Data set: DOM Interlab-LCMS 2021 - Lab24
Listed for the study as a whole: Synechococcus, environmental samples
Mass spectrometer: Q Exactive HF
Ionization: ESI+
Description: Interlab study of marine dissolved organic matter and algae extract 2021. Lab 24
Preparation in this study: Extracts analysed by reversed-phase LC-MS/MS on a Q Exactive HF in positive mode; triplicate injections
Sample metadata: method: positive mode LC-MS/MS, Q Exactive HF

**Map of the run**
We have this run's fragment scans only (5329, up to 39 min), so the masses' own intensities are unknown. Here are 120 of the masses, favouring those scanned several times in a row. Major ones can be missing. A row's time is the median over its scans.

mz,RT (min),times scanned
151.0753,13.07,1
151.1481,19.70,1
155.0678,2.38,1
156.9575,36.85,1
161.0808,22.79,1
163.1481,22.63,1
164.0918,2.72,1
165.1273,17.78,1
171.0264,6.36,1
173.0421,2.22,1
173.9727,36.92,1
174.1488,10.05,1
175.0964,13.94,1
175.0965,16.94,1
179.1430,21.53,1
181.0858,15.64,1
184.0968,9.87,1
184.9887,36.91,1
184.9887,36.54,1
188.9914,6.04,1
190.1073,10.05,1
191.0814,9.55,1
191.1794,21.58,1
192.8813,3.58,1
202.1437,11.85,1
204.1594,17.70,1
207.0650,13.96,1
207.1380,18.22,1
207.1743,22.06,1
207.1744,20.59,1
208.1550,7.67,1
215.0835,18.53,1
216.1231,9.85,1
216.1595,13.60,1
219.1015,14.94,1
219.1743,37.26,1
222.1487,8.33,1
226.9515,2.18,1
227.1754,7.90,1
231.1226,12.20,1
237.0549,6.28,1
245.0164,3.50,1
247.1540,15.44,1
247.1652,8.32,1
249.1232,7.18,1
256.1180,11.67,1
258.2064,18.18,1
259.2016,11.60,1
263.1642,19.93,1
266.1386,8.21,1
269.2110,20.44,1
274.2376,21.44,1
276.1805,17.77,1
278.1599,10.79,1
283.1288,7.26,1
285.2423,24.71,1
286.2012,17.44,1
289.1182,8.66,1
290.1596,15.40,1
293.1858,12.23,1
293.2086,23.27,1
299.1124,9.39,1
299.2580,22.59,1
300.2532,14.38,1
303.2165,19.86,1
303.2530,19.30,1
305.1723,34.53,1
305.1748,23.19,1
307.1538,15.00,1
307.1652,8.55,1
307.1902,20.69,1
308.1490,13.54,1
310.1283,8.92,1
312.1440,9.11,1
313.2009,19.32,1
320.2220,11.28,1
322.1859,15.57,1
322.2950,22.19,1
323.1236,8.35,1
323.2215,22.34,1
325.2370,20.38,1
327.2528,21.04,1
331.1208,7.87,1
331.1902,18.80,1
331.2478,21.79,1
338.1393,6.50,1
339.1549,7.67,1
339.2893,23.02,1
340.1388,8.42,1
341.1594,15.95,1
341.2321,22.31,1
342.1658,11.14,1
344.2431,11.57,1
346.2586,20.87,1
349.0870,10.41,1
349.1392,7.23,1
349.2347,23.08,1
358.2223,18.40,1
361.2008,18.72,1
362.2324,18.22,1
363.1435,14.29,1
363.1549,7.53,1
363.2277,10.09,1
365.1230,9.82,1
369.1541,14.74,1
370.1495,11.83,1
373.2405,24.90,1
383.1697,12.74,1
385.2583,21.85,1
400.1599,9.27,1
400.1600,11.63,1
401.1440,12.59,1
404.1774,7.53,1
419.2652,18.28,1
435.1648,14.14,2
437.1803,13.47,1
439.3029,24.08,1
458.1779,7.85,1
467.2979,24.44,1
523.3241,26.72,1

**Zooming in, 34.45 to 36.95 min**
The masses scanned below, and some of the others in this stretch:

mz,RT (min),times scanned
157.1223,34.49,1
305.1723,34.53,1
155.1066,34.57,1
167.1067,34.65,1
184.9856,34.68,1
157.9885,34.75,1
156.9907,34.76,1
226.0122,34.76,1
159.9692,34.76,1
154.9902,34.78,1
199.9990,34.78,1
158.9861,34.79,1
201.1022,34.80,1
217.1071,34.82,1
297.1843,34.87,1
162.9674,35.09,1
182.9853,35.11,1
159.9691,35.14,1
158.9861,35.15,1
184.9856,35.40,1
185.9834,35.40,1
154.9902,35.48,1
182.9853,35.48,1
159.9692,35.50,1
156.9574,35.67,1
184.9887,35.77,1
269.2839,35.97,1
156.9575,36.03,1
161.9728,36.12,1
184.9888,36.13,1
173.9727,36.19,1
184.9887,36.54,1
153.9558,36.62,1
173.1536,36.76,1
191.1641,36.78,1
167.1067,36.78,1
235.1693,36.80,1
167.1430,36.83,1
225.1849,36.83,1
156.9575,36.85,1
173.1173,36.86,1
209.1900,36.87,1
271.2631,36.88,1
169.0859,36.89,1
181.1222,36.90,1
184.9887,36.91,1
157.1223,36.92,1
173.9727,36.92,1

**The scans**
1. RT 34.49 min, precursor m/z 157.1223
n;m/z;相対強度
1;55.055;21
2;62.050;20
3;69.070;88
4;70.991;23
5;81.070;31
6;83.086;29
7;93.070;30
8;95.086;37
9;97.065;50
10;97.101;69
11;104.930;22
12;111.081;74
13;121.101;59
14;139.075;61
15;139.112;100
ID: Likely formula C9H16O2 ([M+H]+, ion C9H17O2+). Class: Lactones.
Assigned peaks:
  55.055 C4H7+
  69.070 C5H9+
  81.070 C6H9+
  83.086 C6H11+
  93.070 C7H9+
  95.086 C7H11+
  97.065 C6H9O+
  97.101 C7H13+
  111.081 C7H11O+
  121.101 C9H13+
  139.112 C9H15O+
Candidates for C9H16O2 [M+H]+, with the chance of each:
  Hept-trans-2-en-1-yl acetate, CCCCC=CCOC(C)=O 0.25
  Allyl hexanoate, C=CCOC(=O)CCCCC 0.08
  hex-2-en-1-yl propanoate, CCCC=CCOC(=O)CC 0.05
  Delta-nonalactone, CCCCC1CCCC(=O)O1 0.04
  none of these 0.58

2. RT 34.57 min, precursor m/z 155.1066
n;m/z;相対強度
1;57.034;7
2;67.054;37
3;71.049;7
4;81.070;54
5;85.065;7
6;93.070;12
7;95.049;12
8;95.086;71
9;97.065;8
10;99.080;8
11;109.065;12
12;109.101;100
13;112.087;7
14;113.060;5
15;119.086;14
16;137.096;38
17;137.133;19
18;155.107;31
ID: Likely formula C9H14O2 ([M+H]+, ion C9H15O2+).
Assigned peaks:
  57.034 C3H5O+
  67.054 C5H7+
  71.049 C4H7O+
  81.070 C6H9+
  85.065 C5H9O+
  93.070 C7H9+
  95.049 C6H7O+
  95.086 C7H11+
  97.065 C6H9O+
  99.080 C6H11O+
  109.065 C7H9O+
  109.101 C8H13+
  113.060 C6H9O2+
  119.086 C9H11+
  137.096 C9H13O+
  155.107 precursor
Candidates for C9H14O2 [M+H]+, with the chance of each:
  5-pent-1-enyloxolan-2-one, CCCC=CC1CCC(=O)O1 0.10
  none of these 0.90

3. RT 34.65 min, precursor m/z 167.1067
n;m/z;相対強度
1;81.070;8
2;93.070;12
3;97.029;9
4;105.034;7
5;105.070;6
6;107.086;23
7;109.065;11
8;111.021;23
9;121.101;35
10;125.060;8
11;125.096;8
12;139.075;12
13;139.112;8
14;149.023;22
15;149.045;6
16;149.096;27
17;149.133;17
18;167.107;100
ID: Composition C10H15O2+; not identified further.
Assigned peaks:
  81.070 C6H9+
  93.070 C7H9+
  97.029 C5H5O2+
  105.034 C7H5O+
  105.070 C8H9+
  107.086 C8H11+
  109.065 C7H9O+
  121.101 C9H13+
  125.060 C7H9O2+
  125.096 C8H13O+
  139.075 C8H11O2+
  139.112 C9H15O+
  149.096 C10H13O+
  167.107 precursor

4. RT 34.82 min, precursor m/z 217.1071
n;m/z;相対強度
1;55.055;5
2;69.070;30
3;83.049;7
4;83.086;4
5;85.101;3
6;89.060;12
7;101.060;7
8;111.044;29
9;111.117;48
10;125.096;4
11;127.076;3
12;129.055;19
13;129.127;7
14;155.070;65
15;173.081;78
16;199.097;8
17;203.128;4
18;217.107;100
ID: Ion formula probably C10H17O5+.
Assigned peaks:
  55.055 C4H7+
  69.070 C5H9+
  83.049 C5H7O+
  83.086 C6H11+
  89.060 C4H9O2+
  101.060 C5H9O2+
  111.044 C6H7O2+
  111.117 C8H15+
  125.096 C8H13O+
  129.055 C6H9O3+
  129.127 C8H17O+
  155.070 C8H11O3+
  173.081 C8H13O4+
  199.097 C10H15O4+
  217.107 precursor

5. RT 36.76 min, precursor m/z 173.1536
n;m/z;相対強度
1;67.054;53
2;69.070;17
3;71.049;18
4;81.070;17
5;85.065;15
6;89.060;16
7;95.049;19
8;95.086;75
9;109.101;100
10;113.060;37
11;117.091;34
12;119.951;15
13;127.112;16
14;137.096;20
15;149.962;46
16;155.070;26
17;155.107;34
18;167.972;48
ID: Likely formula C10H20O2 ([M+H]+, ion C10H21O2+).
Assigned peaks:
  67.054 C5H7+
  69.070 C5H9+
  71.049 C4H7O+
  81.070 C6H9+
  85.065 C5H9O+
  95.086 C7H11+
  109.101 C8H13+
  117.091 C6H13O2+
  127.112 C8H15O+

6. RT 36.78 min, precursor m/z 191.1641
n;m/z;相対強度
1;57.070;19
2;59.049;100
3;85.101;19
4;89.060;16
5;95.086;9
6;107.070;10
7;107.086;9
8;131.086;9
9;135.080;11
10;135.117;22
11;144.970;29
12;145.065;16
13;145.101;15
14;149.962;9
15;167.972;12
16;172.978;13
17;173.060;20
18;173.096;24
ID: Likely formula C10H22O3 ([M+H]+, ion C10H23O3+).
Assigned peaks:
  57.070 C4H9+
  59.049 C3H7O+
  85.101 C6H13+
  89.060 C4H9O2+
  95.086 C7H11+
  107.070 C4H11O3+
  107.086 C8H11+

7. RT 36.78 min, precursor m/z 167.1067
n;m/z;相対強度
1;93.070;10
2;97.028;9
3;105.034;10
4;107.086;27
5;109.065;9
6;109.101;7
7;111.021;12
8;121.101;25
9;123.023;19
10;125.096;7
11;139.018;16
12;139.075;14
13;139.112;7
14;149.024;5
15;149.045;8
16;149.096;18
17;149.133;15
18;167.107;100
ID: Composition C10H15O2+; not identified further. Possibly formed in the source.
Assigned peaks:
  93.070 C7H9+
  97.028 C5H5O2+
  105.034 C7H5O+
  107.086 C8H11+
  109.065 C7H9O+
  109.101 C8H13+
  121.101 C9H13+
  125.096 C8H13O+
  139.075 C8H11O2+
  139.112 C9H15O+
  149.096 C10H13O+
  167.107 precursor

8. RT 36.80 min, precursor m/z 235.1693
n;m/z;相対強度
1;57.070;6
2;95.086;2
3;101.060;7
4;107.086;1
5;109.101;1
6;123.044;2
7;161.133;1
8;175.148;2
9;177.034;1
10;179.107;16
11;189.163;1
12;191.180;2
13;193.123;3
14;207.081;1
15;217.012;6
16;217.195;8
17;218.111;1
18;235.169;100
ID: Likely formula C15H22O2 ([M+H]+, ion C15H23O2+).
Assigned peaks:
  57.070 C4H9+
  95.086 C7H11+
  101.060 C5H9O2+
  107.086 C8H11+
  109.101 C8H13+
  123.044 C7H7O2+
  161.133 C12H17+
  175.148 C13H19+
  179.107 C11H15O2+
  189.163 C14H21+
  191.180 C14H23+
  193.123 C12H17O2+
  235.169 precursor

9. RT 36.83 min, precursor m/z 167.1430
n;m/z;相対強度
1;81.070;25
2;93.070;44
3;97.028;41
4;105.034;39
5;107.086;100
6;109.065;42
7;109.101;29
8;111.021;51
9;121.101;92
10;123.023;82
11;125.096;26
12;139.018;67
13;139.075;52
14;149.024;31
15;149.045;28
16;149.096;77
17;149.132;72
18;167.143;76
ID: Composition C11H19O+; not identified further.
Assigned peaks:
  81.070 C6H9+
  93.070 C7H9+
  107.086 C8H11+
  109.065 C7H9O+
  109.101 C8H13+
  121.101 C9H13+
  125.096 C8H13O+
  149.132 C11H17+
  167.143 precursor

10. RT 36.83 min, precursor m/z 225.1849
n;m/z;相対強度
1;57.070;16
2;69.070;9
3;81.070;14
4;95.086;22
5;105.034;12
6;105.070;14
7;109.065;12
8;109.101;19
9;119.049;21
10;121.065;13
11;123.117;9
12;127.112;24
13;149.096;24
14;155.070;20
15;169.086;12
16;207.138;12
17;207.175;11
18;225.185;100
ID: Composition C14H25O2+; not identified further.
Assigned peaks:
  57.070 C4H9+
  69.070 C5H9+
  81.070 C6H9+
  95.086 C7H11+
  105.070 C8H9+
  109.065 C7H9O+
  109.101 C8H13+
  121.065 C8H9O+
  123.117 C9H15+
  127.112 C8H15O+
  207.175 C14H23O+
  225.185 precursor

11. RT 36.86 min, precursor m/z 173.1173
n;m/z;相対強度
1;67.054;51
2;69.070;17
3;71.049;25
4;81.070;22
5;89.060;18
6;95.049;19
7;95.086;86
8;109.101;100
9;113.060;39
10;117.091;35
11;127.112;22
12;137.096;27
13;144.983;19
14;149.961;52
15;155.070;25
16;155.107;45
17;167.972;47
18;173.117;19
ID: Likely formula C9H16O3 ([M+H]+, ion C9H17O3+).
Assigned peaks:
  67.054 C5H7+
  69.070 C5H9+
  71.049 C4H7O+
  81.070 C6H9+
  89.060 C4H9O2+
  95.049 C6H7O+
  95.086 C7H11+
  109.101 C8H13+
  113.060 C6H9O2+
  117.091 C6H13O2+
  127.112 C8H15O+
  137.096 C9H13O+
  155.107 C9H15O2+
  173.117 precursor

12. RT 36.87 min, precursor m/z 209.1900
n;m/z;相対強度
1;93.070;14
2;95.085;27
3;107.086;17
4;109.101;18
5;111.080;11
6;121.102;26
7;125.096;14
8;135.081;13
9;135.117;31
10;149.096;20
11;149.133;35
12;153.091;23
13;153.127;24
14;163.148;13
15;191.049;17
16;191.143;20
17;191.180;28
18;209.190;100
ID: Composition C14H25O+; not identified further.
Assigned peaks:
  93.070 C7H9+
  95.085 C7H11+
  107.086 C8H11+
  109.101 C8H13+
  111.080 C7H11O+
  121.102 C9H13+
  125.096 C8H13O+
  135.117 C10H15+
  149.133 C11H17+
  153.127 C10H17O+
  163.148 C12H19+
  191.180 C14H23+
  209.190 precursor

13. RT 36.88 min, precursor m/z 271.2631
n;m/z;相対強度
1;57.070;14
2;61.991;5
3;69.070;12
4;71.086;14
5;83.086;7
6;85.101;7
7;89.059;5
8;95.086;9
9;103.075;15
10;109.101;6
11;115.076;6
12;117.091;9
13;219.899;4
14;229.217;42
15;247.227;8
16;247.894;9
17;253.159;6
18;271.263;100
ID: Likely formula C17H34O2 ([M+H]+, ion C17H35O2+). Class: Fatty Acyls.
Assigned peaks:
  57.070 C4H9+
  69.070 C5H9+
  71.086 C5H11+
  83.086 C6H11+
  85.101 C6H13+
  95.086 C7H11+
  103.075 C5H11O2+
  109.101 C8H13+
  115.076 C6H11O2+
  117.091 C6H13O2+
  229.217 C14H29O2+
  271.263 precursor
Candidates for C17H34O2 [M+H]+, with the chance of each:
  Isopropyl myristate, CCCCCCCCCCCCCC(=O)OC(C)C 0.22
  Propyl tetradecanoate, CCCCCCCCCCCCCC(=O)OCCC 0.06
  none of these 0.72

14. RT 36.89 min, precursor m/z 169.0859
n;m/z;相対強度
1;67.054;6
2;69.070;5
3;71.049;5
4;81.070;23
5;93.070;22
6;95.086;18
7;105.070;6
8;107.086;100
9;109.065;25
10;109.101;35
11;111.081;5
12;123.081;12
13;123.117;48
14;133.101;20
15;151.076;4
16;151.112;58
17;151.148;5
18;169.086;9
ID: Likely formula C9H12O3 ([M+H]+, ion C9H13O3+).
Assigned peaks:
  67.054 C5H7+
  69.070 C5H9+
  71.049 C4H7O+
  81.070 C6H9+
  93.070 C7H9+
  95.086 C7H11+
  105.070 C8H9+
  107.086 C8H11+
  109.065 C7H9O+
  111.081 C7H11O+
  123.081 C8H11O+
  151.076 C9H11O2+
  169.086 precursor

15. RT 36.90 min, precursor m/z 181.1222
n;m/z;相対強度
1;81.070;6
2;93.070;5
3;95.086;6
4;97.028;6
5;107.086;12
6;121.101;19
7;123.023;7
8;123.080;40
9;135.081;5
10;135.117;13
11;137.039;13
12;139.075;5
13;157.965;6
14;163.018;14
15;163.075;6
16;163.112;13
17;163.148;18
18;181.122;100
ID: Composition C11H17O2+; not identified further.
Assigned peaks:
  81.070 C6H9+
  93.070 C7H9+
  95.086 C7H11+
  97.028 C5H5O2+
  107.086 C8H11+
  121.101 C9H13+
  123.080 C8H11O+
  135.081 C9H11O+
  135.117 C10H15+
  139.075 C8H11O2+
  163.112 C11H15O+
  181.122 precursor
Candidates for C11H16O2 [M+H]+, with the chance of each:
  Dihydroactinidiolide, CC1(C)CCCC2(C)OC(=O)C=C12 0.10
  CC1=C(C)C2(C)CC(=O)OC2(C)C1 0.04
  none of these 0.86

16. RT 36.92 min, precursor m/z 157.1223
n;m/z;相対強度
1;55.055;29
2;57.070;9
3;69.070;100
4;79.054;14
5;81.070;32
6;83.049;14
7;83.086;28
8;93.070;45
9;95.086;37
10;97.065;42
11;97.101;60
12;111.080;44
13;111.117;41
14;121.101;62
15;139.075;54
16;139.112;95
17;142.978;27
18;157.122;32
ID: Composition C9H17O2+; not identified further. Class: Lactones.
Assigned peaks:
  55.055 C4H7+
  57.070 C4H9+
  69.070 C5H9+
  79.054 C6H7+
  81.070 C6H9+
  83.049 C5H7O+
  83.086 C6H11+
  93.070 C7H9+
  95.086 C7H11+
  97.065 C6H9O+
  97.101 C7H13+
  111.080 C7H11O+
  111.117 C8H15+
  121.101 C9H13+
  139.112 C9H15O+
  157.122 precursor

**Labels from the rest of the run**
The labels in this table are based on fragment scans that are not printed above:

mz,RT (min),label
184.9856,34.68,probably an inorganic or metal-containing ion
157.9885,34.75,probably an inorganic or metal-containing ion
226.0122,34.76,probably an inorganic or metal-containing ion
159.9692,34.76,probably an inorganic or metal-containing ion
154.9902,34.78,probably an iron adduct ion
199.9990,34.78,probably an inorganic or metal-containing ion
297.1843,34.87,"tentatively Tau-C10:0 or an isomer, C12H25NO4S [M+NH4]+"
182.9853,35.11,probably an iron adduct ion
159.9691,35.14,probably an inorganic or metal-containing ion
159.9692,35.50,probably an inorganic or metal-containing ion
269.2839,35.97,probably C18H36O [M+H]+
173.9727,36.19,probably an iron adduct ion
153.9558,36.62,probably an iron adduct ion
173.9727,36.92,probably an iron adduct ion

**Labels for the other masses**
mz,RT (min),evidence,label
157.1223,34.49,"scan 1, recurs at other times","probably C9H16O2 [M+H]+ (perhaps background, or a peak's tail)"
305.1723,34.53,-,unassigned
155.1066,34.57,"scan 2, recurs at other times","probably C9H14O2 [M+H]+ (perhaps background, or a peak's tail)"
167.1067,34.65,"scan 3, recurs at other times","C10H15O2+ (perhaps background, or a peak's tail)"
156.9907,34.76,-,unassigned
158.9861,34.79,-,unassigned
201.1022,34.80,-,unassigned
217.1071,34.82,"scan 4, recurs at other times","tentatively C10H17O5+ (perhaps background, or a peak's tail)"
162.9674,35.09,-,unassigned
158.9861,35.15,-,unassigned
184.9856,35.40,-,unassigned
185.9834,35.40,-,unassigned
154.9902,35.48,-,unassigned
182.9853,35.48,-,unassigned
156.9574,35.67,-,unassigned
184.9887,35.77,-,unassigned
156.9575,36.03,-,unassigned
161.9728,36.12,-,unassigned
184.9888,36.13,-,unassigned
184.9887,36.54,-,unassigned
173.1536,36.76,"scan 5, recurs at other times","probably C10H20O2 [M+H]+ (perhaps background, or a peak's tail)"
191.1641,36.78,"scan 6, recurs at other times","probably C10H22O3 [M+H]+ (perhaps background, or a peak's tail)"
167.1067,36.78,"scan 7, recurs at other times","C10H15O2+ (perhaps background, or a peak's tail)"
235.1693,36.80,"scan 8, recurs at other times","probably C15H22O2 [M+H]+ (perhaps background, or a peak's tail)"
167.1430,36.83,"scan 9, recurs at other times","C11H19O+ (perhaps background, or a peak's tail)"
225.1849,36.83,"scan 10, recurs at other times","C14H25O2+ (perhaps background, or a peak's tail)"
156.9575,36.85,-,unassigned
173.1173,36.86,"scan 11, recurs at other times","probably C9H16O3 [M+H]+ (perhaps background, or a peak's tail)"
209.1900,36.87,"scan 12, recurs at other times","C14H25O+ (perhaps background, or a peak's tail)"
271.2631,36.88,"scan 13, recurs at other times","probably C17H34O2 [M+H]+ (perhaps background, or a peak's tail)"
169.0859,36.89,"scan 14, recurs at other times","probably C9H12O3 [M+H]+ (perhaps background, or a peak's tail)"
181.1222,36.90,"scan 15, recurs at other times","C11H17O2+ (perhaps background, or a peak's tail)"
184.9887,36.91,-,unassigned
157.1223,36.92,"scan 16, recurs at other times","C9H17O2+ (perhaps background, or a peak's tail)"